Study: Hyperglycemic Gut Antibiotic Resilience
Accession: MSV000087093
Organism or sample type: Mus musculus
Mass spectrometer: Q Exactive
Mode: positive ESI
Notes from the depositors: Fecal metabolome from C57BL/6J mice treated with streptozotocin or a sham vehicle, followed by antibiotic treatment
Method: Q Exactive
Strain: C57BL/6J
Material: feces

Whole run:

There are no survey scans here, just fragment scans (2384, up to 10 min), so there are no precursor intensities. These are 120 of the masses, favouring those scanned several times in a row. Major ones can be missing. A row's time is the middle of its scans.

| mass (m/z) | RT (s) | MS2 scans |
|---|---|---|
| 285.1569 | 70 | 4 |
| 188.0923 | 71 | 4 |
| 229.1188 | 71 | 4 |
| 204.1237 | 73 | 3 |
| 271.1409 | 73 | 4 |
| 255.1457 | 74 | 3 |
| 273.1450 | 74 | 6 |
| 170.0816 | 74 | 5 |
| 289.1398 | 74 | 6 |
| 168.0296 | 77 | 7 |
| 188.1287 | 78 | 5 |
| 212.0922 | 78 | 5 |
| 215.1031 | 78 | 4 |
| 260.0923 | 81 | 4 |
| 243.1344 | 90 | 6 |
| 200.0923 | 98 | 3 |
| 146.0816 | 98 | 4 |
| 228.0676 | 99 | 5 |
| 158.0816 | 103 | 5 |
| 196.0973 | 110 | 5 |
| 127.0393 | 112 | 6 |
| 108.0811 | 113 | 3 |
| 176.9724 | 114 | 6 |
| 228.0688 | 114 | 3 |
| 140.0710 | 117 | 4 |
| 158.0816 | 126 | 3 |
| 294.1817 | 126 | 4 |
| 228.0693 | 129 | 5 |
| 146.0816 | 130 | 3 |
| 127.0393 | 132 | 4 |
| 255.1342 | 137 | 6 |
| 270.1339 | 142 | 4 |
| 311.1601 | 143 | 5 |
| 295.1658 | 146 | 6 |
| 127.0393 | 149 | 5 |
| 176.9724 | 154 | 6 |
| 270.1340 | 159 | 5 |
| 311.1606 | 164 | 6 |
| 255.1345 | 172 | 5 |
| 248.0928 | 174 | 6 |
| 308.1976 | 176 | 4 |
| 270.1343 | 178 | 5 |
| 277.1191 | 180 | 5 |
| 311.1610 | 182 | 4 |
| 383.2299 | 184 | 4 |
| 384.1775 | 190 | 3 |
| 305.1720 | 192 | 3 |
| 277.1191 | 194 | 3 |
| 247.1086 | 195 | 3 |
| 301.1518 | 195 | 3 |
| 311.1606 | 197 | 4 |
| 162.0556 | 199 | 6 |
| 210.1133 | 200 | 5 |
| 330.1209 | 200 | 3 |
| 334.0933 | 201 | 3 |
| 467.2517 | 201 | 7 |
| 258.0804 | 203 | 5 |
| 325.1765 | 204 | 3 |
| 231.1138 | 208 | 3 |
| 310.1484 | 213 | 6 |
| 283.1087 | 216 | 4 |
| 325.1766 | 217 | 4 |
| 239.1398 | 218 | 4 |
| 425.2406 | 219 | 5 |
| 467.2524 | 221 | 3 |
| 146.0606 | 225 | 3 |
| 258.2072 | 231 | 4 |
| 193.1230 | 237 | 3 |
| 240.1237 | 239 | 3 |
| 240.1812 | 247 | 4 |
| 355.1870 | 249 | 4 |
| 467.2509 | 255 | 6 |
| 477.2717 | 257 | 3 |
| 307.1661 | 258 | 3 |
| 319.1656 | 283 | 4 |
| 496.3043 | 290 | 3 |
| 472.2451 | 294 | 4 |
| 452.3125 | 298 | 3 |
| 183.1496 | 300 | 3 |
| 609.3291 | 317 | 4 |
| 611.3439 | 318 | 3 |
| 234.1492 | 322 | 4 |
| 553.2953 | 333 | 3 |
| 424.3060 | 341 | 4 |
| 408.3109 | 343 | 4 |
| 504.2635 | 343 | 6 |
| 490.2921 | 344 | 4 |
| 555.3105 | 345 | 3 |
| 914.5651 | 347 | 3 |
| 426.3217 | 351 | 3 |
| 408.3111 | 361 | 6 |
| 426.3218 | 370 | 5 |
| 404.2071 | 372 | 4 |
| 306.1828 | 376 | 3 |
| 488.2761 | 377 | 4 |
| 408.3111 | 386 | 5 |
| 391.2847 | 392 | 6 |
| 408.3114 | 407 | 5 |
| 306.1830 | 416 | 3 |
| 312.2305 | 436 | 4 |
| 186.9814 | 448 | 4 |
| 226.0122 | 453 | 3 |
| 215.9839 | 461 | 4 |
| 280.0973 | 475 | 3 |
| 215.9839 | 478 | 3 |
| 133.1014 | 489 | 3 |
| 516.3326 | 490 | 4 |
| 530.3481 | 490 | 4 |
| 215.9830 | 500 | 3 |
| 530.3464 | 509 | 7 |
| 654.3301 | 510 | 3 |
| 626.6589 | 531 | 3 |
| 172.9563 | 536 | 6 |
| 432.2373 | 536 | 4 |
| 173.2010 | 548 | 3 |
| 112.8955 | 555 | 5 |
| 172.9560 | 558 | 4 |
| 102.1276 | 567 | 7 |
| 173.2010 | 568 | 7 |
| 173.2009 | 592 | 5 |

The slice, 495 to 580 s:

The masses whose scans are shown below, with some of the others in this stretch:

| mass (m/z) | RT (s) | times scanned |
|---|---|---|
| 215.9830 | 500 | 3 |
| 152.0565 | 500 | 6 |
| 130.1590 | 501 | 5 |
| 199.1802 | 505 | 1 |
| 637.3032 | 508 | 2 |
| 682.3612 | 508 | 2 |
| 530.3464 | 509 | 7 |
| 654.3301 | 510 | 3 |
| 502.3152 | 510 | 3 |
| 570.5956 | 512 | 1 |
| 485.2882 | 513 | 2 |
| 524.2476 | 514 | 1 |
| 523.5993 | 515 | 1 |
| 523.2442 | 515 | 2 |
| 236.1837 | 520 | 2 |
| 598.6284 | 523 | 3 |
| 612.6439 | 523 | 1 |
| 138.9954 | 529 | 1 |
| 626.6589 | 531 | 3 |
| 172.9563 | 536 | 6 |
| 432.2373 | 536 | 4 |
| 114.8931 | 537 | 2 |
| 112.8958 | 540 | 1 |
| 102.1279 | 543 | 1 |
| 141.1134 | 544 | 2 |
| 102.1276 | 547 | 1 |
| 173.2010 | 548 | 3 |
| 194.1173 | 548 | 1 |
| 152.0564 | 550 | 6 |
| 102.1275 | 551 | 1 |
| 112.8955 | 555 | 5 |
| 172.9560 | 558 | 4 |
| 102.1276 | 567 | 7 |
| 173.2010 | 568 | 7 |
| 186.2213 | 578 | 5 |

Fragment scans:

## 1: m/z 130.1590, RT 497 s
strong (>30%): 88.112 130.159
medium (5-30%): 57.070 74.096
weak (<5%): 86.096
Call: Ion formula C8H20N+; adduct and structure open. Confidence 1.00. Likely class: Organonitrogen compounds.
Peak formulas, by exact mass: 130.159: C8H20N+ (precursor) | 88.112: C5H14N+ (loss of C3H6) | 74.096: C4H12N+ (loss of C4H8) | 57.070: C4H9+ (loss of C4H11N)

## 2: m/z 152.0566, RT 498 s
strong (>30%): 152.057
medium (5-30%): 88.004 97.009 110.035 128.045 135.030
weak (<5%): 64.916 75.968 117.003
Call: Ion formula C5H6N5O+; adduct and structure open.

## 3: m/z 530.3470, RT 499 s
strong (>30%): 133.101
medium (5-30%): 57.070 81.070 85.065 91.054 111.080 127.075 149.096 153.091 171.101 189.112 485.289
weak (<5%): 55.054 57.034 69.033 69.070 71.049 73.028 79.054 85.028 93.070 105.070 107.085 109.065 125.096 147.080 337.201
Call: C31H48NO6+; most likely C31H44O6 as [M+NH4]+. No structure assigned. Confidence 0.90.
Peak formulas, by exact mass: 485.289: C29H41O6+ (loss of C2H7N) | 337.201: C19H29O5+ | 189.112: C9H17O4+ | 171.101: C9H15O3+ | 153.091: C9H13O2+ | 149.096: C10H13O+ | 133.101: C10H13+ | 127.075: C7H11O2+ | 111.080: C7H11O+ | 105.070: C8H9+ | 91.054: C7H7+ | 85.065: C5H9O+ | 81.070: C6H9+ | 79.054: C6H7+ | 57.070: C4H9+ | 55.054: C4H7+

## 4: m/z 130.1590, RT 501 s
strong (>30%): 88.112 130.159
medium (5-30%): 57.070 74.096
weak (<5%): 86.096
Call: Ion formula C8H20N+; adduct and structure open. Confidence 1.00.
Peak formulas, by exact mass: 130.159: C8H20N+ (precursor) | 88.112: C5H14N+ (loss of C3H6) | 86.096: C5H12N+ (loss of C3H8) | 74.096: C4H12N+ (loss of C4H8) | 57.070: C4H9+ (loss of C4H11N)

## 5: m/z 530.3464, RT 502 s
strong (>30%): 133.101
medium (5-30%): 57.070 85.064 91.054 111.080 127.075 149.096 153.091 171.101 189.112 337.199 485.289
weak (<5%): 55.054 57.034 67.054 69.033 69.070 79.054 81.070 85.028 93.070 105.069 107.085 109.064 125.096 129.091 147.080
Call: C31H48NO6+; most likely C31H44O6 as [M+NH4]+. No structure assigned. Confidence 0.90. Likely class: Benzene and substituted derivatives.
Peak formulas, by exact mass: 485.289: C29H41O6+ (loss of C2H7N) | 189.112: C9H17O4+ | 171.101: C9H15O3+ | 153.091: C9H13O2+ | 149.096: C10H13O+ | 133.101: C10H13+ | 127.075: C7H11O2+ | 111.080: C7H11O+ | 91.054: C7H7+ | 85.064: C5H9O+ | 81.070: C6H9+ | 79.054: C6H7+ | 57.070: C4H9+

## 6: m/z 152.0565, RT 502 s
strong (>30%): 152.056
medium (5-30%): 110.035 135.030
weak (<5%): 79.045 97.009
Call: Ion formula C5H6N5O+; adduct and structure open. Confidence 0.92.
Peak formulas, by exact mass: 152.056: C5H6N5O+ (precursor) | 135.030: C5H3N4O+ (loss of NH3) | 110.035: C4H4N3O+ (loss of CH2N2)

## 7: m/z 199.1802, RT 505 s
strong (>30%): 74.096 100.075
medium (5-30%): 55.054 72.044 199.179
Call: C11H23N2O+; most likely C11H22N2O as [M+H]+. No structure assigned. Confidence 0.96.
Possible structures for C11H22N2O [M+H]+ (probability): 20% 3-cyclohexyl-1,1-diethylurea, CCN(CC)C(=O)NC1CCCCC1 | 80% something else
Peak formulas, by exact mass: 199.179: C11H23N2O+ (precursor) | 100.075: C5H10NO+ (loss of C6H13N) | 74.096: C4H12N+ | 72.044: C3H6NO+ | 55.054: C4H7+

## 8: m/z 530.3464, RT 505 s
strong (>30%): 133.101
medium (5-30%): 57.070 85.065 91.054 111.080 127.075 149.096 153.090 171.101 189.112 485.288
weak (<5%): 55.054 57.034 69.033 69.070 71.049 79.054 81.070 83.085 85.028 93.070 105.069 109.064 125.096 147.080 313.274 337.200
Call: C31H48NO6+; most likely C31H44O6 as [M+NH4]+. No structure assigned. Confidence 0.90.
Peak formulas, by exact mass: 485.288: C29H41O6+ (loss of C2H7N) | 337.200: C19H29O5+ | 189.112: C9H17O4+ | 171.101: C9H15O3+ | 153.090: C9H13O2+ | 149.096: C10H13O+ | 133.101: C10H13+ | 127.075: C7H11O2+ | 111.080: C7H11O+ | 91.054: C7H7+ | 85.065: C5H9O+ | 85.028: C4H5O2+ | 81.070: C6H9+ | 79.054: C6H7+ | 69.070: C5H9+ | 69.033: C4H5O+ | 57.070: C4H9+ | 57.034: C3H5O+

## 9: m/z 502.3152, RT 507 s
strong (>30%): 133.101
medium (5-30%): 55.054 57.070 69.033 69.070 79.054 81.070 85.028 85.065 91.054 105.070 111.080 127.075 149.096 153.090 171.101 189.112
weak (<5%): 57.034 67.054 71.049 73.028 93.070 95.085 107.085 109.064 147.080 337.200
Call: Level 3: C29H40O6 | [M+NH4]+ | CCCc1ccc(C2OC(C(O)CO)C3OC(c4ccc(CCC)cc4)OC(CCC)C3O2)cc1 or isomer.
Peak formulas, by exact mass: 189.112: C9H17O4+ | 171.101: C9H15O3+ | 153.090: C9H13O2+ | 149.096: C10H13O+ | 147.080: C10H11O+ | 133.101: C10H13+ | 109.064: C7H9O+ | 105.070: C8H9+ | 91.054: C7H7+ | 85.065: C5H9O+ | 79.054: C6H7+

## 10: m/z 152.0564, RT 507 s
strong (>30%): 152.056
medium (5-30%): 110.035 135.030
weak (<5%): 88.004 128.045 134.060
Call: Ion formula C5H6N5O+; adduct and structure open. Confidence 1.00.
Peak formulas, by exact mass: 152.056: C5H6N5O+ (precursor) | 135.030: C5H3N4O+ (loss of NH3) | 110.035: C4H4N3O+ (loss of CH2N2)

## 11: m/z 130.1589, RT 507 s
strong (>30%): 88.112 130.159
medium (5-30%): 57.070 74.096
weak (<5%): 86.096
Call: Ion formula C8H20N+; adduct and structure open. Confidence 1.00.
Peak formulas, by exact mass: 130.159: C8H20N+ (precursor) | 88.112: C5H14N+ (loss of C3H6) | 74.096: C4H12N+ (loss of C4H8) | 57.070: C4H9+ (loss of C4H11N)

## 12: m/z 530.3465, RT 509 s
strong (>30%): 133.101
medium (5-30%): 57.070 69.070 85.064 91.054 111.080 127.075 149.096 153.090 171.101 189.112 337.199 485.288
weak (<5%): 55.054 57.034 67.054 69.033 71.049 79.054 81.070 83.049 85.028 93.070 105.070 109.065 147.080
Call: C31H48NO6+; most likely C31H44O6 as [M+NH4]+. No structure assigned. Confidence 0.90.
Peak formulas, by exact mass: 485.288: C29H41O6+ (loss of C2H7N) | 189.112: C9H17O4+ | 171.101: C9H15O3+ | 153.090: C9H13O2+ | 149.096: C10H13O+ | 133.101: C10H13+ | 127.075: C7H11O2+ | 111.080: C7H11O+ | 91.054: C7H7+ | 85.064: C5H9O+ | 81.070: C6H9+ | 79.054: C6H7+ | 69.070: C5H9+ | 69.033: C4H5O+ | 57.070: C4H9+

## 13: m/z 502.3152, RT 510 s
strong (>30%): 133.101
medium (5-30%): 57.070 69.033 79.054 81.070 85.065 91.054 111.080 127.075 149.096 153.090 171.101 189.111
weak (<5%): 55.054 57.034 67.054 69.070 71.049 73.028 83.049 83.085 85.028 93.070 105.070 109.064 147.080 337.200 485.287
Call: Level 3: C29H40O6 | [M+NH4]+ | CCCc1ccc(C2OC(C(O)CO)C3OC(c4ccc(CCC)cc4)OC(CCC)C3O2)cc1 or isomer.
Peak formulas, by exact mass: 189.111: C9H17O4+ | 171.101: C9H15O3+ | 153.090: C9H13O2+ | 149.096: C10H13O+ | 147.080: C10H11O+ | 133.101: C10H13+ | 109.064: C7H9O+ | 105.070: C8H9+ | 91.054: C7H7+ | 85.065: C5H9O+ | 79.054: C6H7+

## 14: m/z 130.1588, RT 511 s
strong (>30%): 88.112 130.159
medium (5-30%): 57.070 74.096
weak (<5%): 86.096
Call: Ion formula C8H20N+; adduct and structure open. Confidence 1.00. Likely class: Organonitrogen compounds.
Peak formulas, by exact mass: 130.159: C8H20N+ (precursor) | 88.112: C5H14N+ (loss of C3H6) | 86.096: C5H12N+ (loss of C3H8) | 74.096: C4H12N+ (loss of C4H8) | 57.070: C4H9+ (loss of C4H11N)

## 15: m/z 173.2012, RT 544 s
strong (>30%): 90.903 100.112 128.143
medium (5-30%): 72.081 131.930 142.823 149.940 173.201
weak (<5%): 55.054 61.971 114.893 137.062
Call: C10H25N2+; most likely C10H24N2 as [M+H]+. No structure assigned. Confidence 0.99.
Peak formulas, by exact mass: 173.201: C10H25N2+ (precursor) | 128.143: C8H18N+ (loss of C2H7N) | 100.112: C6H14N+ (loss of C4H11N) | 72.081: C4H10N+ | 55.054: C4H7+

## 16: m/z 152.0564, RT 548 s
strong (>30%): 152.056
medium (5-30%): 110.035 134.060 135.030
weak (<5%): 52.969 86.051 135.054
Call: Ion formula C5H6N5O+; adduct and structure open. Confidence 0.99.
Peak formulas, by exact mass: 152.056: C5H6N5O+ (precursor) | 135.054: C5H5N5+• | 135.030: C5H3N4O+ (loss of NH3) | 110.035: C4H4N3O+ (loss of CH2N2)

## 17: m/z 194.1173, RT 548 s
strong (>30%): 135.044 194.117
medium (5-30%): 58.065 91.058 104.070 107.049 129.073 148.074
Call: [M]+ of C11H16NO2; best candidate, uncertain: (4-carboxyphenyl)methyl-trimethylazanium, C[N+](C)(C)Cc1ccc(C(=O)O)cc1. Confidence 0.56.
Possible structures for C11H16NO2 [M]+ (probability): 56% (4-carboxyphenyl)methyl-trimethylazanium, C[N+](C)(C)Cc1ccc(C(=O)O)cc1 | 6% (3-carboxyphenyl)methyl-trimethylazanium, C[N+](C)(C)Cc1cccc(C(=O)O)c1 | 38% something else
Peak formulas, by exact mass: 194.117: C11H16NO2+ (precursor) | 135.044: C8H7O2+ (loss of C3H9N) | 107.049: C7H7O+ (loss of C4H9NO) | 104.070: C4H10NO2+ (loss of C7H6) | 58.065: C3H8N+

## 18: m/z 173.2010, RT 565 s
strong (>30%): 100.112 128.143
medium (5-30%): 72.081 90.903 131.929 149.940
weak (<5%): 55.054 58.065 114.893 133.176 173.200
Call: C10H25N2+; most likely C10H24N2 as [M+H]+. No structure assigned. Confidence 0.98.
Peak formulas, by exact mass: 173.200: C10H25N2+ (precursor) | 128.143: C8H18N+ (loss of C2H7N) | 100.112: C6H14N+ (loss of C4H11N) | 72.081: C4H10N+ | 55.054: C4H7+

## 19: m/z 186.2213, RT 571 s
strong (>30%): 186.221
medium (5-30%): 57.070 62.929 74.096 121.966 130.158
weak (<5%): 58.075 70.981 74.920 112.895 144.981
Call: Ion formula C12H28N+; adduct and structure open. Confidence 1.00.
Peak formulas, by exact mass: 186.221: C12H28N+ (precursor) | 130.158: C8H20N+ (loss of C4H8) | 74.096: C4H12N+ | 57.070: C4H9+

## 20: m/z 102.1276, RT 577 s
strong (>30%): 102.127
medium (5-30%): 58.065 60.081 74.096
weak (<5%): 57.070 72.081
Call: Ion formula C6H16N+; adduct and structure open. Confidence 1.00. Likely class: Organonitrogen compounds.
Peak formulas, by exact mass: 102.127: C6H16N+ (precursor) | 74.096: C4H12N+ (loss of C2H4) | 72.081: C4H10N+ (loss of C2H6) | 60.081: C3H10N+ (loss of C3H6) | 58.065: C3H8N+ (loss of C3H8) | 57.070: C4H9+ (loss of C2H7N)

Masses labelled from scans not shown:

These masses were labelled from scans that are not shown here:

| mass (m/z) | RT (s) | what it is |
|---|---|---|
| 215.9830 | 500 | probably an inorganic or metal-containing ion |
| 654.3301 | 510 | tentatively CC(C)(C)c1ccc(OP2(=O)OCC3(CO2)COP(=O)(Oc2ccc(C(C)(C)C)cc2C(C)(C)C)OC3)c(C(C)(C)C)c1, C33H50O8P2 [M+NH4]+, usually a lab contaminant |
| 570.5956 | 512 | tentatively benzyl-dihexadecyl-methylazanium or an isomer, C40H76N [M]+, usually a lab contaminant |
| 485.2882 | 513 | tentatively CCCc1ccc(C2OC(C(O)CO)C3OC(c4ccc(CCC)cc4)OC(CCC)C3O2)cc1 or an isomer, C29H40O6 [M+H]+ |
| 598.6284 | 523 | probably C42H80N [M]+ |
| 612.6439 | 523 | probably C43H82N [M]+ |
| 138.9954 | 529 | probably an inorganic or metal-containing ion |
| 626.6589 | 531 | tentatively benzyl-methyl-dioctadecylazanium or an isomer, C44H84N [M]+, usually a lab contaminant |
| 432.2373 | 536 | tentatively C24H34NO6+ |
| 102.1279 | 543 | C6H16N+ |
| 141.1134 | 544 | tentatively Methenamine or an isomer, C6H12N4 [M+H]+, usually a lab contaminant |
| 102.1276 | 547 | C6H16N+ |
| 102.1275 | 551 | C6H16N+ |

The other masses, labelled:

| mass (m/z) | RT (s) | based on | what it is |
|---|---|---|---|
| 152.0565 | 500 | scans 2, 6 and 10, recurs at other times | probably C5H6N5O+ (perhaps background, or a peak's tail) |
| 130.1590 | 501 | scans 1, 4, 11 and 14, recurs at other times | C8H20N+ (perhaps background, or a peak's tail) |
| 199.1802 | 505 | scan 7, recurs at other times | probably C11H22N2O [M+H]+ (perhaps background, or a peak's tail) |
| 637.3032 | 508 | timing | probably [M+H]+ of the molecule that gives 654.3301 (C33H50O8P2), usually a lab contaminant |
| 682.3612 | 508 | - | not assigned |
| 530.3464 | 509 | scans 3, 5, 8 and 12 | probably C31H44O6 [M+NH4]+ |
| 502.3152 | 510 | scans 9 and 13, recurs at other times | tentatively CCCc1ccc(C2OC(C(O)CO)C3OC(c4ccc(CCC)cc4)OC(CCC)C3O2)cc1 or an isomer, C29H40O6 [M+NH4]+ (perhaps background, or a peak's tail) |
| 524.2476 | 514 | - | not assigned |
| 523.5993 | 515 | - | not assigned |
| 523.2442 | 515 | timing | probably [M+K]+ of the molecule that gives 485.2882 (C29H40O6) |
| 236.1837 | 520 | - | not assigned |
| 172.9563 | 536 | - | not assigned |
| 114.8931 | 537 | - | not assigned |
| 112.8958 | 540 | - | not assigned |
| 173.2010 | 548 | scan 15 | probably C10H24N2 [M+H]+ |
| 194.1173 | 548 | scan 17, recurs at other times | tentatively (4-carboxyphenyl)methyl-trimethylazanium, C11H16NO2 [M]+, usually a lab contaminant (perhaps background, or a peak's tail) |
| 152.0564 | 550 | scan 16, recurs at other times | C5H6N5O+ (perhaps background, or a peak's tail) |
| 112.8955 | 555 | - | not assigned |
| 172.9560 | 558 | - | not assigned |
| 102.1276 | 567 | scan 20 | C6H16N+ |
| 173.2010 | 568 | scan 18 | probably C10H24N2 [M+H]+ |
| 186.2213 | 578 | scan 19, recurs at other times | C12H28N+ (perhaps background, or a peak's tail) |

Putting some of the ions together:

- At 510 s, 2 masses probably come from one molecule, tentatively CC(C)(C)c1ccc(OP2(=O)OCC3(CO2)COP(=O)(Oc2ccc(C(C)(C)C)cc2C(C)(C)C)OC3)c(C(C)(C)C)c1 (C33H50O8P2), usually a lab contaminant: 654.3301 [M+NH4]+ and 637.3032 [M+H]+.
- At 513 s, 2 masses probably come from one molecule, tentatively CCCc1ccc(C2OC(C(O)CO)C3OC(c4ccc(CCC)cc4)OC(CCC)C3O2)cc1 or an isomer (C29H40O6): 485.2882 [M+H]+ and 523.2442 [M+K]+.